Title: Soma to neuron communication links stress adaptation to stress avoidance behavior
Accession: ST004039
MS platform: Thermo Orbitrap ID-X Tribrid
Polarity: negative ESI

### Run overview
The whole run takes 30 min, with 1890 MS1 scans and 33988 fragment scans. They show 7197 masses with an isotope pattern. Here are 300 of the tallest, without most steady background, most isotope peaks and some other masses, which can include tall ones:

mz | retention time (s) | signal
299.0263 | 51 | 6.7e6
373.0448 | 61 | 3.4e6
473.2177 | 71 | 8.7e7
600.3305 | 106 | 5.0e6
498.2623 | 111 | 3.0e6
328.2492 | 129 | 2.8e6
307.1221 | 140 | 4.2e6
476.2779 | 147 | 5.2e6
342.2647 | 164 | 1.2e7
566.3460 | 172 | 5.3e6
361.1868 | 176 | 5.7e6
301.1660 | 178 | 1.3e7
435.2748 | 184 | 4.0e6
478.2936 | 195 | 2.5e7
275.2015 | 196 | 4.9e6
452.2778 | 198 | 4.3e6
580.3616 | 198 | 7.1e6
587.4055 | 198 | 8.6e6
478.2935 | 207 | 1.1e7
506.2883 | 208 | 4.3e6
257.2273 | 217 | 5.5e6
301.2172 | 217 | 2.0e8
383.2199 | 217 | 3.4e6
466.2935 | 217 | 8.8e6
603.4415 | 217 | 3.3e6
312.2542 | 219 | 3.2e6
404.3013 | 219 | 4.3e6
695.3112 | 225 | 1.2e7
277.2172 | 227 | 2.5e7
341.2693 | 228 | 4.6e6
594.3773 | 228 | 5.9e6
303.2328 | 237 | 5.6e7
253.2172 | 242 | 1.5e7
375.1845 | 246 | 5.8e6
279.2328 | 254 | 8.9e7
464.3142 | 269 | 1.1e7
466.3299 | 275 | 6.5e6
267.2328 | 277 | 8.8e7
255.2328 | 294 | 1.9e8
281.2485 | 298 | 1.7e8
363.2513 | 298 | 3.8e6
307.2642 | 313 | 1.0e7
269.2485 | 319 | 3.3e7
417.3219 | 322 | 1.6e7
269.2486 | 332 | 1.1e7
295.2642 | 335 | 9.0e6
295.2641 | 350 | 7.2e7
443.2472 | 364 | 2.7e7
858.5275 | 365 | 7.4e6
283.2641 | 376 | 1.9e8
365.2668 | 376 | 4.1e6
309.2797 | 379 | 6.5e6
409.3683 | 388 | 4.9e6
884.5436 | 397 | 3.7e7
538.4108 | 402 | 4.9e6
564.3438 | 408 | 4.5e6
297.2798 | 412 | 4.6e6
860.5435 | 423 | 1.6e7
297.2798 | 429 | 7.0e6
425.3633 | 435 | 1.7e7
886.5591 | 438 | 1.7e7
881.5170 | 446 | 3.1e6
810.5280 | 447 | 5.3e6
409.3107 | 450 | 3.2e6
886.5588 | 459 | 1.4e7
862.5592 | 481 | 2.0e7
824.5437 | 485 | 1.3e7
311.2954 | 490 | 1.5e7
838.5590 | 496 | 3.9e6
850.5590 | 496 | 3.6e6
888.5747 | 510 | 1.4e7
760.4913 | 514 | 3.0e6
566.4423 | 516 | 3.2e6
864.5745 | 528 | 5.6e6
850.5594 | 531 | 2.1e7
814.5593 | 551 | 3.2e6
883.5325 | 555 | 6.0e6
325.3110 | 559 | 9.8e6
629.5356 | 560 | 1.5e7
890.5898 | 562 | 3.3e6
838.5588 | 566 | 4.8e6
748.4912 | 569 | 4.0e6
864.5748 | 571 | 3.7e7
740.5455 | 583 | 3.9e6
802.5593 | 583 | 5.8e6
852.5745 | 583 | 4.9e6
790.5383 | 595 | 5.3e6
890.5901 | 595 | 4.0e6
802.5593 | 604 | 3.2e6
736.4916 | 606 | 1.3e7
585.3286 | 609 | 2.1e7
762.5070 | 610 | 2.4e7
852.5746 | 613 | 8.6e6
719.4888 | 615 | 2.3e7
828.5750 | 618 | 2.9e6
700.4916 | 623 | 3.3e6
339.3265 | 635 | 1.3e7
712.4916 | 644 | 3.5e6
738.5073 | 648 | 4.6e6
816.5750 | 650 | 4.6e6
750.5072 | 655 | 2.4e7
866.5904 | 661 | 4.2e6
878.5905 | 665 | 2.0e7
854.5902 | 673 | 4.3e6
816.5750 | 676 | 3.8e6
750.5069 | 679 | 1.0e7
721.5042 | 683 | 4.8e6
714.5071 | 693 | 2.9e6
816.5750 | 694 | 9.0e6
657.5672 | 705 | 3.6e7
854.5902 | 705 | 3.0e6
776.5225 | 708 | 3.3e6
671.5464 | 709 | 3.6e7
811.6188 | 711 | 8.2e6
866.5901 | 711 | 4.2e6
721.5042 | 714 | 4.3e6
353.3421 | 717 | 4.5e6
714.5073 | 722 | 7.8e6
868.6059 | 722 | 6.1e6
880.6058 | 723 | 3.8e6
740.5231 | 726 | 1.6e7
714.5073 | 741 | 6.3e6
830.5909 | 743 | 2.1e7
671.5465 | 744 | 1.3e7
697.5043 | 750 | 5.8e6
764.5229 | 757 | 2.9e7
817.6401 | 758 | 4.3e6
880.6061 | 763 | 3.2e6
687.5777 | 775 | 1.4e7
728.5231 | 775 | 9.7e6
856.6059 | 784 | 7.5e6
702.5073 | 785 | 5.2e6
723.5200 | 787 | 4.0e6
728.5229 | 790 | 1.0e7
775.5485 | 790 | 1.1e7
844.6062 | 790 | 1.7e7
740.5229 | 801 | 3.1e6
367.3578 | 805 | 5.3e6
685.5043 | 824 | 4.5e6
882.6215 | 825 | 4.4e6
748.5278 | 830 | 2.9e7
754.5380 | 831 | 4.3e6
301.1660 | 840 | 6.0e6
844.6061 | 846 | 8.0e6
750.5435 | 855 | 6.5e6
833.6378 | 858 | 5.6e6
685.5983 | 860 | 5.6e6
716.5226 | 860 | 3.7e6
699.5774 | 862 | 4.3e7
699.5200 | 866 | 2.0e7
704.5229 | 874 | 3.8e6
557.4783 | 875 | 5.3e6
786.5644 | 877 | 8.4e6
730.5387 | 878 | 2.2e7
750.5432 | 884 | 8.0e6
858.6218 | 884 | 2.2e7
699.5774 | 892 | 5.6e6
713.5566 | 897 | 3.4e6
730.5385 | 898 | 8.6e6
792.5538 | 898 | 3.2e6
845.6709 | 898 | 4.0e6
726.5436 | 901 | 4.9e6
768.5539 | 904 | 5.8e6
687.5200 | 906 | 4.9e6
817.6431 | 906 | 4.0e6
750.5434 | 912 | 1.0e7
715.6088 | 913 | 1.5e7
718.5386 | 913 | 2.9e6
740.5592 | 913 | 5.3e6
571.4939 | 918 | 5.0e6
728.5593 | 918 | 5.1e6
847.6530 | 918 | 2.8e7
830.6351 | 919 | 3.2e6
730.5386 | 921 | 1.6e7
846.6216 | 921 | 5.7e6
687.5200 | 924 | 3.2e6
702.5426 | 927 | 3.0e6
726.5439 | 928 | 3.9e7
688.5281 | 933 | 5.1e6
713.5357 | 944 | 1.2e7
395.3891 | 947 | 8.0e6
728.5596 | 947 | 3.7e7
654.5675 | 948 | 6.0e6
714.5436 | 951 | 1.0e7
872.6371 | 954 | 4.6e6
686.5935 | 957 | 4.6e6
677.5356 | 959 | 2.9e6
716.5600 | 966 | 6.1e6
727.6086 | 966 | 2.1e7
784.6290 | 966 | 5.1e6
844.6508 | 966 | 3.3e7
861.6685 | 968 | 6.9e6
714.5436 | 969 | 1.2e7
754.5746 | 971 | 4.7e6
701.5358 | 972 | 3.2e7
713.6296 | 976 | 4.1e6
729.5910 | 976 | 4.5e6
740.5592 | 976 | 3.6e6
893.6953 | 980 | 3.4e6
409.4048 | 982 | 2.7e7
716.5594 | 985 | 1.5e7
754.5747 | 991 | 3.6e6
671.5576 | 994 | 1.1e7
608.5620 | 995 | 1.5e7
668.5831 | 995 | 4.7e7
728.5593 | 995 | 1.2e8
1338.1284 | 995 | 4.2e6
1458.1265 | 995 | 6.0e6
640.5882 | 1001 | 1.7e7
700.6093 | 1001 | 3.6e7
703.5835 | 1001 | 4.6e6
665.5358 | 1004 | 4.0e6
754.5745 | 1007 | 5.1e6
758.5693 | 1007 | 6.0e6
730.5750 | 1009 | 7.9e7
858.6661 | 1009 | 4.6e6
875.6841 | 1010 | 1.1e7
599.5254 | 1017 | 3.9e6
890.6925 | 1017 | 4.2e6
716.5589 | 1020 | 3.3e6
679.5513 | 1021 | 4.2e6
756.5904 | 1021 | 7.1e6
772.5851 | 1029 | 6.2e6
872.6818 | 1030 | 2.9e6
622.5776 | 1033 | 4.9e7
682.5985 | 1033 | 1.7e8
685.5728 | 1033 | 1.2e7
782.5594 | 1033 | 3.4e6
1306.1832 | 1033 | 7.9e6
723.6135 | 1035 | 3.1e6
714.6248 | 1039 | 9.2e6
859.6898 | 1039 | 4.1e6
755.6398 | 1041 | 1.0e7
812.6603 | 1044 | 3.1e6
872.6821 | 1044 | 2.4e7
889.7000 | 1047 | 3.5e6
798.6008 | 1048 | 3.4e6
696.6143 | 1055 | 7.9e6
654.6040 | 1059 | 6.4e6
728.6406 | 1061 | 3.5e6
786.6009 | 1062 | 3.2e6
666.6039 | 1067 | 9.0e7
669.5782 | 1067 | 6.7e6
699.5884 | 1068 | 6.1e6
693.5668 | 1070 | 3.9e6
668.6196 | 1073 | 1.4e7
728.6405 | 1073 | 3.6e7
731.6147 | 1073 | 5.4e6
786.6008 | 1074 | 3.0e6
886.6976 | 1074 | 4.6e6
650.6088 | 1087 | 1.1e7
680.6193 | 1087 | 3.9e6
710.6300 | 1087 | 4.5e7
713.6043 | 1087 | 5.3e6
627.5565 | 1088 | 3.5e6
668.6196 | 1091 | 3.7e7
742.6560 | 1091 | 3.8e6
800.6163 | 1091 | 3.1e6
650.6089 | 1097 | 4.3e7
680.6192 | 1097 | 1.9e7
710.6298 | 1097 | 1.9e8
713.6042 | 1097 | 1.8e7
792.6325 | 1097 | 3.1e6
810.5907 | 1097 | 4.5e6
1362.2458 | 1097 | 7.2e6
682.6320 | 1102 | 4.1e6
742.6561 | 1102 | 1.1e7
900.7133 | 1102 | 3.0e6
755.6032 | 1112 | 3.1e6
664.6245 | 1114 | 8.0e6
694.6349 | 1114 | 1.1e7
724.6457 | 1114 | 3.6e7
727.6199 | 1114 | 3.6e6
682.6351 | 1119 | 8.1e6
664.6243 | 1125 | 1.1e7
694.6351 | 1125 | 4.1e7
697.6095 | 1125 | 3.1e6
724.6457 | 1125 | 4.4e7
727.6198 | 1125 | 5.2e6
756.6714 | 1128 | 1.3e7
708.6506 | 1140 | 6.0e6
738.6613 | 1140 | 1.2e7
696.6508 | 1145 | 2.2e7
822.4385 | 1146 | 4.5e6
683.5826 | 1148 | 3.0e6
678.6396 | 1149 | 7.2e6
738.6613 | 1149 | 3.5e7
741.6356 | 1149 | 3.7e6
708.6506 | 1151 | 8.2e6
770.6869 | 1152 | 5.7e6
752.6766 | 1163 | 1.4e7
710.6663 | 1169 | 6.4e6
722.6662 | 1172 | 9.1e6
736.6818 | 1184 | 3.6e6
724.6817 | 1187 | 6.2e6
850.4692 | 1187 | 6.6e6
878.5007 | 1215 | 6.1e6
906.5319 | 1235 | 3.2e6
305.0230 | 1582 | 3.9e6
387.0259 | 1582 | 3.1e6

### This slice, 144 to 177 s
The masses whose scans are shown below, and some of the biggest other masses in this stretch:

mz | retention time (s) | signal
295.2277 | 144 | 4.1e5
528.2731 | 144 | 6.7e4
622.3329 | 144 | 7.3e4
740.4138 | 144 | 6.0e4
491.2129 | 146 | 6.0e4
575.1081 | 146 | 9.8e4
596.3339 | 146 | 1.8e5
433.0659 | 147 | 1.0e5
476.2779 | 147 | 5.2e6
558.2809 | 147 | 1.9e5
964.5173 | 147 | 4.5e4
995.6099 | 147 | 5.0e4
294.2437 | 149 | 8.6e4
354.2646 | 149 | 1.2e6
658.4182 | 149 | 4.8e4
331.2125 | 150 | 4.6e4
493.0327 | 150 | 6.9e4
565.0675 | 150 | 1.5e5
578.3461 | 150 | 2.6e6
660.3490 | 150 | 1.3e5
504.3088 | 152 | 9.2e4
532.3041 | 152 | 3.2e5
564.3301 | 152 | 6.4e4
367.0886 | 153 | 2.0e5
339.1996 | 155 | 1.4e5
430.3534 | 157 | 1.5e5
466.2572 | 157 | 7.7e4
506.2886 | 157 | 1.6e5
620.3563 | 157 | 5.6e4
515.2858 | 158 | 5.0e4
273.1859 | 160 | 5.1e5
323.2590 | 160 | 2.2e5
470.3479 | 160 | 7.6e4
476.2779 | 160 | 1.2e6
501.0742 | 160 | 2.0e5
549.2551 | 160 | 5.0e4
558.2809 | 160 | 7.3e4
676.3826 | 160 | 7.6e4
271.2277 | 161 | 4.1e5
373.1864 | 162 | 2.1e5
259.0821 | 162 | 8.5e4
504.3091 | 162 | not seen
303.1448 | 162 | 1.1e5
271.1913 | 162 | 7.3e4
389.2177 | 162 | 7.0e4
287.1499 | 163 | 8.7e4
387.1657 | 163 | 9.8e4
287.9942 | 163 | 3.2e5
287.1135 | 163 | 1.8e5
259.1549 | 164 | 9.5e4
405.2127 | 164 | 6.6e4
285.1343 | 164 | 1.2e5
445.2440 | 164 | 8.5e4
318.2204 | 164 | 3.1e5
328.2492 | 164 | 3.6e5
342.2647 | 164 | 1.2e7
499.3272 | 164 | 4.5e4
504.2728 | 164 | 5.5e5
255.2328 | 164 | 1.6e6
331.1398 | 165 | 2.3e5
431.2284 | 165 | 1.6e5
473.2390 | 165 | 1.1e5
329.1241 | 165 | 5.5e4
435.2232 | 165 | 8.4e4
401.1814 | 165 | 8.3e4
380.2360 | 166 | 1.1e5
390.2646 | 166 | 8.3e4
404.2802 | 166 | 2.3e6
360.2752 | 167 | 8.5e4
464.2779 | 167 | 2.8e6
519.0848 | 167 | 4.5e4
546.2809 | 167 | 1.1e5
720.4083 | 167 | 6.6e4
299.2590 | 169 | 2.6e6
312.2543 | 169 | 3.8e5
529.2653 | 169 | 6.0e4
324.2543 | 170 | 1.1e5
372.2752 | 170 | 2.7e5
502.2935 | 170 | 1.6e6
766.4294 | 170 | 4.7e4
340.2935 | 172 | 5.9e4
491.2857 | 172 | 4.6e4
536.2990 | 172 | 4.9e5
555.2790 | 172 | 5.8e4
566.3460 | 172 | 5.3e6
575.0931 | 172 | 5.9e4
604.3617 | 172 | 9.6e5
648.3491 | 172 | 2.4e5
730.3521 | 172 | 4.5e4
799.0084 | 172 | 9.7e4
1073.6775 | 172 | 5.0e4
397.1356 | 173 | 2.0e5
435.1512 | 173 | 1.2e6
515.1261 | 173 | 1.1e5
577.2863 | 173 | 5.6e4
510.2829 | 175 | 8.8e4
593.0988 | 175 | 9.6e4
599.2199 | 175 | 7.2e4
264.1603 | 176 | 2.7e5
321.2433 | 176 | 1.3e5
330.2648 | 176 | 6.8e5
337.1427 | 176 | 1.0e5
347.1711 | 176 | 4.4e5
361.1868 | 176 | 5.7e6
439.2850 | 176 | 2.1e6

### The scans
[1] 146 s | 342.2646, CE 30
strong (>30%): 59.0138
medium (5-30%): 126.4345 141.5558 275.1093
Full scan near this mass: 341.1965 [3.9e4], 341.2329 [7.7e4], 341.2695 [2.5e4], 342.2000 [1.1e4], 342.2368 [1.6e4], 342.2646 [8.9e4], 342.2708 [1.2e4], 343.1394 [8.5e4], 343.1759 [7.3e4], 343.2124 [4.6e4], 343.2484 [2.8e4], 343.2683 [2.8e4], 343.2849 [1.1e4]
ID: Composition C19H36NO4-; not identified further. This scan alone may not settle the call.
Peak assignments:
  59.0138 C2H3O2-

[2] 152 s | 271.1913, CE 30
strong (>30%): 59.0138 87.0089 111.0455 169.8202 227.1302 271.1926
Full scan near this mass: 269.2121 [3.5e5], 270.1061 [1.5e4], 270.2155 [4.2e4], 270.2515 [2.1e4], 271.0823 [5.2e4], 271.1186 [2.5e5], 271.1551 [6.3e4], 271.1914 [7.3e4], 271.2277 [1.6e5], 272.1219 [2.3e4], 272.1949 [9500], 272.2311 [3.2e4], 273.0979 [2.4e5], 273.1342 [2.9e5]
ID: Composition C15H27O4-; not identified further.
Peak assignments:
  59.0138 C2H3O2-
  87.0089 C3H3O3- (loss of C12H24O)
  111.0455 C6H7O2- (loss of C9H20O2)
  271.1926 C15H27O4- precursor

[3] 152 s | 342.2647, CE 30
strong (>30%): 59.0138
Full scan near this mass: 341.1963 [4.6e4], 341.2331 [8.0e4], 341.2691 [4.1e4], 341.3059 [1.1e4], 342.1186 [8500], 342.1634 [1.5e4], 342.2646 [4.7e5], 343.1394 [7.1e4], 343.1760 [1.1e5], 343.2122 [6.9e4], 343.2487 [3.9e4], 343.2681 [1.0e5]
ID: Composition C19H36NO4-; not identified further.
Peak assignments:
  59.0138 C2H3O2-

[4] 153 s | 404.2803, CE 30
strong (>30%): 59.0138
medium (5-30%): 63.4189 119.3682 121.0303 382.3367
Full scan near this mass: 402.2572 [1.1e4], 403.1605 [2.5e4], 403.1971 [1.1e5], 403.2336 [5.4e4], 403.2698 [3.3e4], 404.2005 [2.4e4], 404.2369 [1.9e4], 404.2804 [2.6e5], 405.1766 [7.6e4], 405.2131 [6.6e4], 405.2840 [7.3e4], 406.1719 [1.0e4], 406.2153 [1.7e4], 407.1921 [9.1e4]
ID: Likely formula C24H39NO4 ([M-H]-, ion C24H38NO4-).
Peak assignments:
  59.0138 C2H3O2-
  121.0303 C7H5O2-

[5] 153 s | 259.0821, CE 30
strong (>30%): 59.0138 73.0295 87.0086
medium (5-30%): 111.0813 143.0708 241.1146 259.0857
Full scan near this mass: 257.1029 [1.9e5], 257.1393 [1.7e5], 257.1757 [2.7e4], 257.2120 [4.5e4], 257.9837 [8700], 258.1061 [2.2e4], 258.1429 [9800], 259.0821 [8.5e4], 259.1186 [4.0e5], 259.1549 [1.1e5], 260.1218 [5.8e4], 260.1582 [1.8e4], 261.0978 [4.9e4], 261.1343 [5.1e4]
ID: Composition C11H15O7-; not identified further.
Peak assignments:
  59.0138 C2H3O2-
  73.0295 C3H5O2- (loss of C8H10O5)
  87.0086 C3H3O3- (loss of C8H12O4)
  111.0813 C7H11O- (loss of C4H4O6)
  143.0708 C7H11O3- (loss of C4H4O4)

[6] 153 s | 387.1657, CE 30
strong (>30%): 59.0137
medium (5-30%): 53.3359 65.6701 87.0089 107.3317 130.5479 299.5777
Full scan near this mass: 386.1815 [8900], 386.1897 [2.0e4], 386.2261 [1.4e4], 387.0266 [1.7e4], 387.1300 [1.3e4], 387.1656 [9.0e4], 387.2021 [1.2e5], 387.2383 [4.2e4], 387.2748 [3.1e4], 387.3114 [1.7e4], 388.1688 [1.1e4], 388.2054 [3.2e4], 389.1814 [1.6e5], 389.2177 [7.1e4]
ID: Composition C18H27O9-; not identified further. The spectrum may be mixed.
Peak assignments:
  59.0137 C2H3O2-
  87.0089 C3H3O3-

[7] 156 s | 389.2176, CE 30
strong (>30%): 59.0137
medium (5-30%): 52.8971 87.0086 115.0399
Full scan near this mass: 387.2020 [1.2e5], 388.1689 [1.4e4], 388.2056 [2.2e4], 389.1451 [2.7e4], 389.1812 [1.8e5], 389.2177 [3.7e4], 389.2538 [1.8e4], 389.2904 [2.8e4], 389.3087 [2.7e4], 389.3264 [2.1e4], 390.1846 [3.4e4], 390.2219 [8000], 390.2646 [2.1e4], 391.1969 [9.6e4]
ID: Composition C19H33O8-; not identified further.
Peak assignments:
  59.0137 C2H3O2-
  87.0086 C3H3O3-
  115.0399 C5H7O3-

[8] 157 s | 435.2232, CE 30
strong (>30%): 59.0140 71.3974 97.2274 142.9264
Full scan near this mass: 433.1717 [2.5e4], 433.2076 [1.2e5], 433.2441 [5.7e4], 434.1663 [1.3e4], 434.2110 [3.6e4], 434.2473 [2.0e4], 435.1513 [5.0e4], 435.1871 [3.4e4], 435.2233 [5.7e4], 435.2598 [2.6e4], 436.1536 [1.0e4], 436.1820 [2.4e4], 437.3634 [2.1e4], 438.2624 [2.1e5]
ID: Tentative composition C20H35O10-. This scan alone may not settle the call. The spectrum may be mixed.

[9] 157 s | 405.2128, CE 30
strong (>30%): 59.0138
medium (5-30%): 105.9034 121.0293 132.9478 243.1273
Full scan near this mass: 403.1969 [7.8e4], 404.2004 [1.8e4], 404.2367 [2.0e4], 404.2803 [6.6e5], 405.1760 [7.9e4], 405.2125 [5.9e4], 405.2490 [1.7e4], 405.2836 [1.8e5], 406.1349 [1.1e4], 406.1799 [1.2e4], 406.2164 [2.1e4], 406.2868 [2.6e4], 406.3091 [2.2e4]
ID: Tentative composition C19H33O9-. This scan alone may not settle the call. The spectrum may be mixed.
Peak assignments:
  59.0138 C2H3O2-
  121.0293 C7H5O2-

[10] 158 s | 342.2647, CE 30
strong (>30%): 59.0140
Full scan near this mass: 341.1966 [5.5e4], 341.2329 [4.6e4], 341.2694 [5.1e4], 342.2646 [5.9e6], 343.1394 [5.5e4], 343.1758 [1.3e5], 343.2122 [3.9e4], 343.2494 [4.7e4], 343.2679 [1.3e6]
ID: Composition C19H36NO4-; not identified further.
Peak assignments:
  59.0140 C2H3O2-

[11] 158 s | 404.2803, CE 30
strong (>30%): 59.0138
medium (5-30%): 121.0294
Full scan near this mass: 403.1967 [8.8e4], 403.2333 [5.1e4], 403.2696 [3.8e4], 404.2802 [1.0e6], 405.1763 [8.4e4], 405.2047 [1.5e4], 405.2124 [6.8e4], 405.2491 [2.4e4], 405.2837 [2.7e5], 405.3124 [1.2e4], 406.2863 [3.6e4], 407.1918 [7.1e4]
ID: Composition C24H38NO4-; not identified further.
Peak assignments:
  59.0138 C2H3O2-
  121.0294 C7H5O2-

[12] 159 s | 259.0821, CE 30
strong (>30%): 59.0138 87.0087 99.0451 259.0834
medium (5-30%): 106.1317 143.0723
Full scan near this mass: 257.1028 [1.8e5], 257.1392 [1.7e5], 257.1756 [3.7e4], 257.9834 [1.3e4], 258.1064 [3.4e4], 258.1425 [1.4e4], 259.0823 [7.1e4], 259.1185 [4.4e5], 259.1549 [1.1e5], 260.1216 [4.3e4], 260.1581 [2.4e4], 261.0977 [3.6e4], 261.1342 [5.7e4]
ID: Composition C11H15O7-; not identified further.
Peak assignments:
  59.0138 C2H3O2-
  87.0087 C3H3O3- (loss of C8H12O4)
  99.0451 C5H7O2- (loss of C6H8O5)
  143.0723 C7H11O3- (loss of C4H4O4)
  259.0834 C11H15O7- precursor

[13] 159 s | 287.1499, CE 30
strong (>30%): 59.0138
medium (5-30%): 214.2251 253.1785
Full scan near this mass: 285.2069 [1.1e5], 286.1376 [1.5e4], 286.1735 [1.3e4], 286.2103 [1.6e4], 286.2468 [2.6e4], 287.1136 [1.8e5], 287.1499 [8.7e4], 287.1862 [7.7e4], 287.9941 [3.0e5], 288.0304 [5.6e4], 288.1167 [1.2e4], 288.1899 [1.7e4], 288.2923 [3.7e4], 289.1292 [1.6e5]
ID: Composition C14H23O6-; not identified further.
Peak assignments:
  59.0138 C2H3O2-

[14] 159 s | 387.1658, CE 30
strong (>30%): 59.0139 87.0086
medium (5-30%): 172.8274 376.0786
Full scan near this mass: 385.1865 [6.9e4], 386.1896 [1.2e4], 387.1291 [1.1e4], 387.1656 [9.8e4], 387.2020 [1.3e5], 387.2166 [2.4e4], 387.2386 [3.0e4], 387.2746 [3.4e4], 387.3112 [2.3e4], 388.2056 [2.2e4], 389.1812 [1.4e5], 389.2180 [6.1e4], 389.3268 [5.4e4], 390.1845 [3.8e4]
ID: Composition C18H27O9-; not identified further.
Peak assignments:
  59.0139 C2H3O2-
  87.0086 C3H3O3-

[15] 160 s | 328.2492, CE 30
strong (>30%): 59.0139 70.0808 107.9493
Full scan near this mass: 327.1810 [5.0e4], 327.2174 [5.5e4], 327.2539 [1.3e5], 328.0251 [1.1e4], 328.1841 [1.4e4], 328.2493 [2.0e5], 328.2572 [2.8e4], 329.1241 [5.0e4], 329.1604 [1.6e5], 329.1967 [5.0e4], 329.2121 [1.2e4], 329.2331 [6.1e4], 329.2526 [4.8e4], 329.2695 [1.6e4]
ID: This mass peaks at the same time as that of scan 1, and together they fit one molecule, C17H33NO2, as [M+CH3COO]- there and [M+HCOO]- here. That would make the ion C18H34NO4-.

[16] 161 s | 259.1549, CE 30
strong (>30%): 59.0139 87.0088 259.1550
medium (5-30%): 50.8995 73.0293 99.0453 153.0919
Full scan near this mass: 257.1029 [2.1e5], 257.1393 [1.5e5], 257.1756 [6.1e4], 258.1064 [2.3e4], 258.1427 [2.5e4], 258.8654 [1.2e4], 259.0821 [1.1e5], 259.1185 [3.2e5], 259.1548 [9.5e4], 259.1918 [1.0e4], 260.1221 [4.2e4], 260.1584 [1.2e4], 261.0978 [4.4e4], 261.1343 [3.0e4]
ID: Composition C13H23O5-; not identified further.
Peak assignments:
  59.0139 C2H3O2-
  73.0293 C3H5O2- (loss of C10H18O3)
  87.0088 C3H3O3- (loss of C10H20O2)
  99.0453 C5H7O2- (loss of C8H16O3)
  153.0919 C9H13O2- (loss of C4H10O3)
  259.1550 C13H23O5- precursor

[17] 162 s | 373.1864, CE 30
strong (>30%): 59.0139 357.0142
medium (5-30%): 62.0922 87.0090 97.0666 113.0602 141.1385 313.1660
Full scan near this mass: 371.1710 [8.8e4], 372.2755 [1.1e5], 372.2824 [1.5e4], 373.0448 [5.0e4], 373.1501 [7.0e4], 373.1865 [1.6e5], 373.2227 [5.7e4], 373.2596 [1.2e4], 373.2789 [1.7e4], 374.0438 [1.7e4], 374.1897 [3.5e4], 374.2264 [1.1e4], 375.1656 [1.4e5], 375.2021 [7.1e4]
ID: Composition C18H29O8-; not identified further.
Peak assignments:
  59.0139 C2H3O2-
  87.0090 C3H3O3-
  97.0666 C6H9O-
  113.0602 C6H9O2-
  313.1660 C16H25O6- (loss of C2H4O2)

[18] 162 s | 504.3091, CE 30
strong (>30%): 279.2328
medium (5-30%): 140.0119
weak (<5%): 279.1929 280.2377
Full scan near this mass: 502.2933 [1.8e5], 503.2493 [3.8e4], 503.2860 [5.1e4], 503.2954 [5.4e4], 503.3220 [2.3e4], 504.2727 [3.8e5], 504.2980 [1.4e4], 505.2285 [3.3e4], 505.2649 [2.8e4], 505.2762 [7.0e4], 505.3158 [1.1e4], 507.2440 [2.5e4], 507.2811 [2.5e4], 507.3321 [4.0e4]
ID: Tentative composition C25H47NO7P-. Class: Glycerophospholipids.
Peak assignments:
  140.0119 C2H7NO4P-
  279.2328 C18H31O2-

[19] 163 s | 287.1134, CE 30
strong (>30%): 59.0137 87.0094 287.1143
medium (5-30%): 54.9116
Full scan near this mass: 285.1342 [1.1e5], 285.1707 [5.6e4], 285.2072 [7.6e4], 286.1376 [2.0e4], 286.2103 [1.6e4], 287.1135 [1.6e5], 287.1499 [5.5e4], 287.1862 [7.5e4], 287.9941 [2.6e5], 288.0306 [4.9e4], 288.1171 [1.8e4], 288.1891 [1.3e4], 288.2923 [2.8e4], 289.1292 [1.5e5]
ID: Composition C13H19O7-; not identified further.
Peak assignments:
  59.0137 C2H3O2-
  87.0094 C3H3O3-
  287.1143 C13H19O7- precursor

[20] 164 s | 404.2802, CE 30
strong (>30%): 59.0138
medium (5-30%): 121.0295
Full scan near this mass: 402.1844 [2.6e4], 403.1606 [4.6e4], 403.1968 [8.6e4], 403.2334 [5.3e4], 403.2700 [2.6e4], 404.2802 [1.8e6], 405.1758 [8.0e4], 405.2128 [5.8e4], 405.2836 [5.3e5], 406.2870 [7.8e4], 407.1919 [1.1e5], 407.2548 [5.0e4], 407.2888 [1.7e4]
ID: Composition C24H38NO4-; not identified further.
Peak assignments:
  59.0138 C2H3O2-
  121.0295 C7H5O2-

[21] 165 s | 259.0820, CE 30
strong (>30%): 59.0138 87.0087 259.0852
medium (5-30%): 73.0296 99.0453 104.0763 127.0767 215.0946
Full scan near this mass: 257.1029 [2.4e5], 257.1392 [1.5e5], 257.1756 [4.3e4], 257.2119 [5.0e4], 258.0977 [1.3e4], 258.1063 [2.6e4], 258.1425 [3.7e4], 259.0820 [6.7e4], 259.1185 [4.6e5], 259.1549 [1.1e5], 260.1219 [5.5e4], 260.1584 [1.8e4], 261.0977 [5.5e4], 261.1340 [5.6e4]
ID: Composition C11H15O7-; not identified further.
Peak assignments:
  59.0138 C2H3O2-
  73.0296 C3H5O2- (loss of C8H10O5)
  87.0087 C3H3O3- (loss of C8H12O4)
  99.0453 C5H7O2- (loss of C6H8O5)
  127.0767 C7H11O2- (loss of C4H4O5)
  259.0852 C11H15O7- precursor

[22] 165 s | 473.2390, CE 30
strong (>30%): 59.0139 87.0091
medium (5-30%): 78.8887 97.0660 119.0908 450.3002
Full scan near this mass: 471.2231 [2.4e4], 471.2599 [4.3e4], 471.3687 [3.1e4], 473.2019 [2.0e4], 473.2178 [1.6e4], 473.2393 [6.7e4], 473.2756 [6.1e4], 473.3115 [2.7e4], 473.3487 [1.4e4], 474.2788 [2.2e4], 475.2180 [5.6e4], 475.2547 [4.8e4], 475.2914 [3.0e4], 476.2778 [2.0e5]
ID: Tentative composition C23H37O10-. Another ion of the same compound would help confirm this. The spectrum may be mixed.
Peak assignments:
  59.0139 C2H3O2-
  87.0091 C3H3O3-
  97.0660 C6H9O-

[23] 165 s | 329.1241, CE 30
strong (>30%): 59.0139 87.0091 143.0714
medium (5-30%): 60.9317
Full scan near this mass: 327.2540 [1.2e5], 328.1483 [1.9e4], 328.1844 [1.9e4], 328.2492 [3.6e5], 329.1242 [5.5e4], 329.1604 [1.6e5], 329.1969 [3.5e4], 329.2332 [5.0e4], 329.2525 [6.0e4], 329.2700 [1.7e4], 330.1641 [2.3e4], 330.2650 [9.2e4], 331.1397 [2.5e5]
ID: Tentative composition C15H21O8-. This scan alone may not settle the call. The spectrum may be mixed.
Peak assignments:
  59.0139 C2H3O2-
  87.0091 C3H3O3-
  143.0714 C7H11O3- (loss of C8H10O5)

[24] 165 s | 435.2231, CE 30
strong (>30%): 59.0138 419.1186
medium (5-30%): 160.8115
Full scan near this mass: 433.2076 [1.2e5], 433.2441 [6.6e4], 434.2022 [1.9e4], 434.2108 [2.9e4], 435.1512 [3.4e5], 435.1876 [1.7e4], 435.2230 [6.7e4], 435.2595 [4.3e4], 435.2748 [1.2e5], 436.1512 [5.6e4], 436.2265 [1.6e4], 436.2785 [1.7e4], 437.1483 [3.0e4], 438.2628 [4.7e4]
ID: Tentative composition C20H35O10-. The spectrum may be mixed.
Peak assignments:
  59.0138 C2H3O2-

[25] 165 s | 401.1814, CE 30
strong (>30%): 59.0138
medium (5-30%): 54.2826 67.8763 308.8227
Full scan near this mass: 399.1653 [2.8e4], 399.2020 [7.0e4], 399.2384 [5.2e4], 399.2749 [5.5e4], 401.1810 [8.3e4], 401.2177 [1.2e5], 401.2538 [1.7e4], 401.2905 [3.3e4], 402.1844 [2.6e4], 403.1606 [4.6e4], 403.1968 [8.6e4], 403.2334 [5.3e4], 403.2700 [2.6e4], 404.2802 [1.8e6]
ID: Composition C19H29O9-; not identified further. This scan alone may not settle the call. The spectrum may be mixed.
Peak assignments:
  59.0138 C2H3O2-

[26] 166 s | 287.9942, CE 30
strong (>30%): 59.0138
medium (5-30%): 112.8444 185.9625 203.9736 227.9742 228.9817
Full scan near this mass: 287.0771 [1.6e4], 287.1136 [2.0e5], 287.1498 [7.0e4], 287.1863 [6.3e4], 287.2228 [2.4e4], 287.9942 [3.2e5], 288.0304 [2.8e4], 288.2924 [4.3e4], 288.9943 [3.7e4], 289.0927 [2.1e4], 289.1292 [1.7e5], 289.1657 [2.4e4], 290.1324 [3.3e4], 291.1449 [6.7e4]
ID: Precursor loses C2H4O2 to 227.9742. Tentative formulas, best first: C10H8Cl2N3O3-, score 0.39; C8H8N3O5P2-, score 0.26. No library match.

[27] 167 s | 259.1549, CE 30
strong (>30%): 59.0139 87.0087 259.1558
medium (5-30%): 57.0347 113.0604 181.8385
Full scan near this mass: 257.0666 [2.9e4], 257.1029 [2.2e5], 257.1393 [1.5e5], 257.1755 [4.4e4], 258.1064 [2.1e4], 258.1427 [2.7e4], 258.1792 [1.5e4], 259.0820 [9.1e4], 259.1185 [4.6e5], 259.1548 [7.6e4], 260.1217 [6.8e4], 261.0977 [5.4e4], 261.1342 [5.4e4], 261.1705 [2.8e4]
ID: Likely formula C12H22O3 ([M+HCOO]-, ion C13H23O5-). The spectrum may be mixed.
Peak assignments:
  57.0347 C3H5O-
  59.0139 C2H3O2-
  87.0087 C3H3O3- (loss of C10H20O2)
  113.0604 C6H9O2- (loss of C7H14O3)
  259.1558 C13H23O5- precursor

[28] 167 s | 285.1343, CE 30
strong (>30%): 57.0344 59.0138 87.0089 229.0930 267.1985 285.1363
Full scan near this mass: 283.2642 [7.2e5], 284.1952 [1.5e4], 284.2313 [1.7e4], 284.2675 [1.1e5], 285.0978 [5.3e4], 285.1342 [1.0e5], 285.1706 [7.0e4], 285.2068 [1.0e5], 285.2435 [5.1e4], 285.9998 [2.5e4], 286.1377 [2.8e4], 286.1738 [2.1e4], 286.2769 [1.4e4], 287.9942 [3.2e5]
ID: Composition C14H21O6-; not identified further.
Peak assignments:
  57.0344 C3H5O-
  59.0138 C2H3O2-
  87.0089 C3H3O3- (loss of C11H18O3)
  285.1363 C14H21O6- precursor

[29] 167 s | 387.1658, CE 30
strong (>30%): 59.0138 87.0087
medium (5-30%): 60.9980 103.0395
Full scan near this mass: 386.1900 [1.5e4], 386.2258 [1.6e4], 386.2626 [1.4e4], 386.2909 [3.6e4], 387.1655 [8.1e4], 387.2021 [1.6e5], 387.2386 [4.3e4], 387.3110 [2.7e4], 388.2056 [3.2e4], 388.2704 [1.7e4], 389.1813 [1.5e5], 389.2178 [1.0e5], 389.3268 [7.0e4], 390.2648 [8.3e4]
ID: Composition C18H27O9-; not identified further.
Peak assignments:
  59.0138 C2H3O2-
  87.0087 C3H3O3-
  103.0395 C4H7O3-

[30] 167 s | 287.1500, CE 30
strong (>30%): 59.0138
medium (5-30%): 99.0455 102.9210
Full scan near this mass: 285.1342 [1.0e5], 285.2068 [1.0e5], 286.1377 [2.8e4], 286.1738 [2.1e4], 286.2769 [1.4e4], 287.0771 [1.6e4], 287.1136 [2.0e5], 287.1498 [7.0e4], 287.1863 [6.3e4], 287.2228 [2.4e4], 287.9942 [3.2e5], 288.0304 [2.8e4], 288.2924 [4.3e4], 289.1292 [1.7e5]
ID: Composition C14H23O6-; not identified further.
Peak assignments:
  59.0138 C2H3O2-
  99.0455 C5H7O2- (loss of C9H16O4)

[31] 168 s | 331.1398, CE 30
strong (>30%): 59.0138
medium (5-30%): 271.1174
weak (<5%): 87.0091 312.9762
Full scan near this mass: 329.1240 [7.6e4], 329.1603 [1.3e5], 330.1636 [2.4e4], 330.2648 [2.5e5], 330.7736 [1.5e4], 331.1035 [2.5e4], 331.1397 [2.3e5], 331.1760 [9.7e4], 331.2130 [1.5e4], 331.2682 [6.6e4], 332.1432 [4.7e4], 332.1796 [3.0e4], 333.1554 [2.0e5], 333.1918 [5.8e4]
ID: Composition C15H23O8-; not identified further.
Peak assignments:
  59.0138 C2H3O2-
  87.0091 C3H3O3-

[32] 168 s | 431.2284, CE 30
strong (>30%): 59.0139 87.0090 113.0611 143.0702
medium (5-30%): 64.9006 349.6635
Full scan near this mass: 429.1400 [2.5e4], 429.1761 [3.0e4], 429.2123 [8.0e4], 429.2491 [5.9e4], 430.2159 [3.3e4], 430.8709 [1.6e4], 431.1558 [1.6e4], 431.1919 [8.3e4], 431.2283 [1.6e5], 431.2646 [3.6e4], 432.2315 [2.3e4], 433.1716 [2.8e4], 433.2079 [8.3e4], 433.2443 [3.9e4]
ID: Composition C21H35O9-; not identified further.
Peak assignments:
  59.0139 C2H3O2-
  87.0090 C3H3O3-
  113.0611 C6H9O2-

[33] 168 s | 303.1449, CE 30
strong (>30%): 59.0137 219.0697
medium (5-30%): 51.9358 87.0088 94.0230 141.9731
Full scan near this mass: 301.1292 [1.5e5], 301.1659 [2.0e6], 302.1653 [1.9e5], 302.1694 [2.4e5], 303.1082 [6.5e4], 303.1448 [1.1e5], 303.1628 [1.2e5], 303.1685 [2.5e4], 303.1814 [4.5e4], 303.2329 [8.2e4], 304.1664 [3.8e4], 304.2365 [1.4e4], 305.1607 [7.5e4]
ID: Tentative composition C14H23O7-. This scan alone may not settle the call. The spectrum may be mixed.
Peak assignments:
  59.0137 C2H3O2-
  87.0088 C3H3O3-

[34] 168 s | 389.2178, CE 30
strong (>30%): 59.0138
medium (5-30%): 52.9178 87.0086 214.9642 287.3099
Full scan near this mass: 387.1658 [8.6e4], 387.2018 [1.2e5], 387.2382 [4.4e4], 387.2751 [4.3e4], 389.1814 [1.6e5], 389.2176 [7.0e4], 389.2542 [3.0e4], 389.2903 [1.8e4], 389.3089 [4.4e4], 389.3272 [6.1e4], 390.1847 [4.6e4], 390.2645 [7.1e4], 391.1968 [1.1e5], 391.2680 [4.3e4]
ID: Tentative composition C19H33O8-. The spectrum may be mixed.
Peak assignments:
  59.0138 C2H3O2-
  87.0086 C3H3O3-

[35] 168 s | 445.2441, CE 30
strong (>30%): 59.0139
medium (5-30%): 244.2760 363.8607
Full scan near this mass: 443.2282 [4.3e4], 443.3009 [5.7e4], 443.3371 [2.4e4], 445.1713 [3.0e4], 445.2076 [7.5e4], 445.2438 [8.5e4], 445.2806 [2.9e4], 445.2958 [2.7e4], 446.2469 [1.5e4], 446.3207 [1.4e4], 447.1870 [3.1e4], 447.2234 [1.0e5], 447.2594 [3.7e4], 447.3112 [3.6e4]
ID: Tentative composition C22H37O9-. This scan alone may not settle the call. The spectrum may be mixed.
Peak assignments:
  59.0139 C2H3O2-

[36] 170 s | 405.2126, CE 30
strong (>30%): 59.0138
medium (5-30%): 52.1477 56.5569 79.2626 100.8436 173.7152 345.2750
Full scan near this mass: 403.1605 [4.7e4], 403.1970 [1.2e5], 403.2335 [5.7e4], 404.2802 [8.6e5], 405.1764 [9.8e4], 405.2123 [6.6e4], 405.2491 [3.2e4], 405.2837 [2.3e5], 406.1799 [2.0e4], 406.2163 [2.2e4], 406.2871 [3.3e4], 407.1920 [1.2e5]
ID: Composition C19H33O9-; not identified further. This scan alone may not settle the call. The spectrum may be mixed.
Peak assignments:
  59.0138 C2H3O2-

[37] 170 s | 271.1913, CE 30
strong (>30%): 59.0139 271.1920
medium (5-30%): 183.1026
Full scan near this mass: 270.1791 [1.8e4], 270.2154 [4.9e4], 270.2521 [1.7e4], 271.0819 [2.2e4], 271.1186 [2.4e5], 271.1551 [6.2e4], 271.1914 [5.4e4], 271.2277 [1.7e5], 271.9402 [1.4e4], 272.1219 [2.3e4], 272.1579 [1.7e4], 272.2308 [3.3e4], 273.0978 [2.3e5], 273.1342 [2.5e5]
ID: Composition C15H27O4-; not identified further.
Peak assignments:
  59.0139 C2H3O2-
  183.1026 C10H15O3- (loss of C5H12O)
  271.1920 C15H27O4- precursor

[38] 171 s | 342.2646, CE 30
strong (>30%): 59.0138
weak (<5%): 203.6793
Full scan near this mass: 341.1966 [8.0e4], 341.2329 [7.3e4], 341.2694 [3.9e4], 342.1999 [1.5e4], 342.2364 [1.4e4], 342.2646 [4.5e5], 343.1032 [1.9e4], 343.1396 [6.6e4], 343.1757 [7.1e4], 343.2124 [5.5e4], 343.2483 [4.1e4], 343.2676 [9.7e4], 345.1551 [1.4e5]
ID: Composition C19H36NO4-; not identified further. This scan alone may not settle the call.
Peak assignments:
  59.0138 C2H3O2-

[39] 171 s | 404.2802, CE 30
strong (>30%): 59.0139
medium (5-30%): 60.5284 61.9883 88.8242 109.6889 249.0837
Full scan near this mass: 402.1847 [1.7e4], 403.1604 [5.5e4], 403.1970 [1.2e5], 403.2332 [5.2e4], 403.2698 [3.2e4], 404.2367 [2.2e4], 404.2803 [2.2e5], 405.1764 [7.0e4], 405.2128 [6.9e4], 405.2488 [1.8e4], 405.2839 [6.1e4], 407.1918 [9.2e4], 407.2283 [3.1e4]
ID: Tentative composition C24H38NO4-.
Peak assignments:
  59.0139 C2H3O2-

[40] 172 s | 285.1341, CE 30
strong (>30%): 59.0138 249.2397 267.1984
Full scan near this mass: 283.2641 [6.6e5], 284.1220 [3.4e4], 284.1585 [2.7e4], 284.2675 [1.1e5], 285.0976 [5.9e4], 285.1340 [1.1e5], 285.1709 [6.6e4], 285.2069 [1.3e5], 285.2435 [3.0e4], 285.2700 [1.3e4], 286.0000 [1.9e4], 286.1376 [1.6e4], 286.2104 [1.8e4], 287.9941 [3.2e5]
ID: Composition C14H21O6-; not identified further.
Peak assignments:
  59.0138 C2H3O2-

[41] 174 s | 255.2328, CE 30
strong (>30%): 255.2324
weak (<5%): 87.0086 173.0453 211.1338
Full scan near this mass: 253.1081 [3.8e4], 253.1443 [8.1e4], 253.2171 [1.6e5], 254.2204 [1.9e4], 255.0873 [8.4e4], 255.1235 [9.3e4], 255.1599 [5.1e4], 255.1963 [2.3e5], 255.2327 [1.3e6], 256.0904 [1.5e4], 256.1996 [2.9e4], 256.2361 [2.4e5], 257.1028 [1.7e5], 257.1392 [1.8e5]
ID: Tentative composition C16H31O2-. This scan alone may not settle the call.

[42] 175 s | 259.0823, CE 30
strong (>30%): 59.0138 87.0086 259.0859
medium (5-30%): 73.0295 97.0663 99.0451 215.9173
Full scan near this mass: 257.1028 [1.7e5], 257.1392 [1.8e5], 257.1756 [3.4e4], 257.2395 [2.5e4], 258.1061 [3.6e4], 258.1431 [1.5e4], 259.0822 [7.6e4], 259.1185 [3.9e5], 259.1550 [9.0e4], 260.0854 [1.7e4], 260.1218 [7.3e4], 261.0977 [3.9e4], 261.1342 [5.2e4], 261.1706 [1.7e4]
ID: Composition C11H15O7-; not identified further.
Peak assignments:
  59.0138 C2H3O2-
  73.0295 C3H5O2- (loss of C8H10O5)
  87.0086 C3H3O3- (loss of C8H12O4)
  97.0663 C6H9O- (loss of C5H6O6)
  99.0451 C5H7O2- (loss of C6H8O5)

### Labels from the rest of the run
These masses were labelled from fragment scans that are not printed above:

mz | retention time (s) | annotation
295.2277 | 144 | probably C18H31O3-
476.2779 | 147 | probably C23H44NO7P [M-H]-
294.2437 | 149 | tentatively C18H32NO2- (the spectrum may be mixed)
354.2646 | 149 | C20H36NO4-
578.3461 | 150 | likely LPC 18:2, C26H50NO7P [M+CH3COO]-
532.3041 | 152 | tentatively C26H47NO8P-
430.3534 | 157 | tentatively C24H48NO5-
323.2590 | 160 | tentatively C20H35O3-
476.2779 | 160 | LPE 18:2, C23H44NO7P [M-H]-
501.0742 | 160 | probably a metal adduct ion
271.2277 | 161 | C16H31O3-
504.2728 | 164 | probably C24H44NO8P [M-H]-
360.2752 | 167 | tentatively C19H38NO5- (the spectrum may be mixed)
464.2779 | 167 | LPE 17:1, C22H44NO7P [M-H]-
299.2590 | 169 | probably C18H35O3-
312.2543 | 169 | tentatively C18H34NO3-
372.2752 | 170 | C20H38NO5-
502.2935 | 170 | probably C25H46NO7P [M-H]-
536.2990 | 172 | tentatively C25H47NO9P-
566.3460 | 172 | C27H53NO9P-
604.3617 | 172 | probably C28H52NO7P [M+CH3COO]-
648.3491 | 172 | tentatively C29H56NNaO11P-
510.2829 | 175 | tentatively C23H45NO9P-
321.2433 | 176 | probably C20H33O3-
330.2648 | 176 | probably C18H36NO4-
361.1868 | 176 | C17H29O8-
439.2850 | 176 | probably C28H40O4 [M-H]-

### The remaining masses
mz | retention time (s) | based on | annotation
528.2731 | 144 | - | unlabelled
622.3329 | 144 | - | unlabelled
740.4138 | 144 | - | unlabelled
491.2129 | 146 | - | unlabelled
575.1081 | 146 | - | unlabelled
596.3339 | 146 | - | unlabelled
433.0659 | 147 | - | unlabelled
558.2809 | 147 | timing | probably [M-H+CH3COONa]- of the molecule that gives 476.2779 (C23H44NO7P)
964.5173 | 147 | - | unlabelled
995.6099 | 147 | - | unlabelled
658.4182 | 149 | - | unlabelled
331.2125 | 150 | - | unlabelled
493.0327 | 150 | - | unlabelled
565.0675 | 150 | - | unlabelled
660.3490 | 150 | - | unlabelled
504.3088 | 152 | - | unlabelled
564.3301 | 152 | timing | probably [M+HCOO]- of the molecule that gives 578.3461 (likely LPC 18:2)
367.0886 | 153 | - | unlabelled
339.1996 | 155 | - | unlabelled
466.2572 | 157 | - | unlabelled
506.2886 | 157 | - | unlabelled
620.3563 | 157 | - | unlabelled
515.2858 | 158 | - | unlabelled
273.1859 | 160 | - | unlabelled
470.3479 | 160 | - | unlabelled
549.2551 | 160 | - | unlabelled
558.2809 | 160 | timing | probably [M-H+CH3COONa]- of the molecule that gives 476.2779 (LPE 18:2)
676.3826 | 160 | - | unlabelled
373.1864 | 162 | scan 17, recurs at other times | C18H29O8- (perhaps background, or a peak's tail)
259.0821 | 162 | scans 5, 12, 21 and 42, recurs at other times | C11H15O7- (perhaps background, or a peak's tail)
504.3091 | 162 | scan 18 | tentatively C25H47NO7P- (not in the survey scan, so doubtful)
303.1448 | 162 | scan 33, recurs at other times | tentatively C14H23O7- (the spectrum may be mixed) (perhaps background, or a peak's tail)
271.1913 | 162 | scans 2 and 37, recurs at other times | C15H27O4- (perhaps background, or a peak's tail)
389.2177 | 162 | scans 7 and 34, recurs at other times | C19H33O8- (perhaps background, or a peak's tail)
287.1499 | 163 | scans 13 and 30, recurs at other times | C14H23O6- (perhaps background, or a peak's tail)
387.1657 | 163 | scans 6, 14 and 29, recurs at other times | C18H27O9- (the spectrum may be mixed) (perhaps background, or a peak's tail)
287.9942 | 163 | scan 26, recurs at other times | unlabelled (perhaps background, or a peak's tail)
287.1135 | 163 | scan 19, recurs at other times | C13H19O7- (perhaps background, or a peak's tail)
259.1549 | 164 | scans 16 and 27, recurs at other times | probably C12H22O3 [M+HCOO]- (the spectrum may be mixed) (perhaps background, or a peak's tail)
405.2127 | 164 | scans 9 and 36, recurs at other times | tentatively C19H33O9- (the spectrum may be mixed) (perhaps background, or a peak's tail)
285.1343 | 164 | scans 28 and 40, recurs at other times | C14H21O6- (perhaps background, or a peak's tail)
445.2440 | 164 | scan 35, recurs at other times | tentatively C22H37O9- (the spectrum may be mixed) (perhaps background, or a peak's tail)
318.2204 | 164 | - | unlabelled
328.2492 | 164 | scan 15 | tentatively C18H34NO4- (the spectrum may be mixed)
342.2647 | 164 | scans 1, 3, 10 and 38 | probably C19H36NO4-
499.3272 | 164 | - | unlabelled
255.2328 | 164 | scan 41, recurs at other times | tentatively C16H31O2- (perhaps background, or a peak's tail)
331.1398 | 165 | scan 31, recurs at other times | C15H23O8- (perhaps background, or a peak's tail)
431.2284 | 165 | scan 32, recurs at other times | C21H35O9- (perhaps background, or a peak's tail)
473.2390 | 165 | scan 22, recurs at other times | tentatively C23H37O10- (the spectrum may be mixed) (perhaps background, or a peak's tail)
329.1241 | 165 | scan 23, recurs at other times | tentatively C15H21O8- (the spectrum may be mixed) (perhaps background, or a peak's tail)
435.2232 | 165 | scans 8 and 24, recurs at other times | tentatively C20H35O10- (the spectrum may be mixed) (perhaps background, or a peak's tail)
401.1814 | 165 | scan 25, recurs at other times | probably C19H29O9- (the spectrum may be mixed) (perhaps background, or a peak's tail)
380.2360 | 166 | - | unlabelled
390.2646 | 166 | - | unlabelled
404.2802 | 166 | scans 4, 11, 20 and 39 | probably C24H39NO4 [M-H]-
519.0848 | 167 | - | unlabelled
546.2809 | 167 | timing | probably [M-H+CH3COONa]- of the molecule that gives 464.2779 (LPE 17:1)
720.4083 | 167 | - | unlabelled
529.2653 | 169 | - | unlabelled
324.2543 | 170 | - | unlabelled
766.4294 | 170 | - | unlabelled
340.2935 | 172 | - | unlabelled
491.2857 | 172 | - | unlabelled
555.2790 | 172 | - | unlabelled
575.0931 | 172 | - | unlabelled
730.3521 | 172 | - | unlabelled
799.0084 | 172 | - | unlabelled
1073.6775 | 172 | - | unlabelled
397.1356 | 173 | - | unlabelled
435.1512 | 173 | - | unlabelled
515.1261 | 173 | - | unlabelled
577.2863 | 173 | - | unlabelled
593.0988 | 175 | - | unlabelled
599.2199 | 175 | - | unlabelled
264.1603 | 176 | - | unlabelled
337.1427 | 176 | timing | probably [M+Cl]- of the molecule that gives 361.1868 (C15H26O6)
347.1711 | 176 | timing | probably [M+HCOO]- of the molecule that gives 361.1868 (C15H26O6)

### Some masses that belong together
- At 147 s, 2 masses probably come from one molecule, C23H44NO7P: 476.2779 [M-H]- and 558.2809 [M-H+CH3COONa]-.
- At 150 s, 2 masses probably come from one molecule, likely LPC 18:2 (C26H50NO7P): 578.3461 [M+CH3COO]- and 564.3301 [M+HCOO]-.
- At 160 s, 2 masses probably come from one molecule, LPE 18:2 (C23H44NO7P): 476.2779 [M-H]- and 558.2809 [M-H+CH3COONa]-.
- At 167 s, 2 masses probably come from one molecule, LPE 17:1 (C22H44NO7P): 464.2779 [M-H]- and 546.2809 [M-H+CH3COONa]-.
- At 176 s, 3 masses probably come from one molecule, C15H26O6: 361.1868 [M+CH3COO]-, 347.1711 [M+HCOO]- and 337.1427 [M+Cl]-.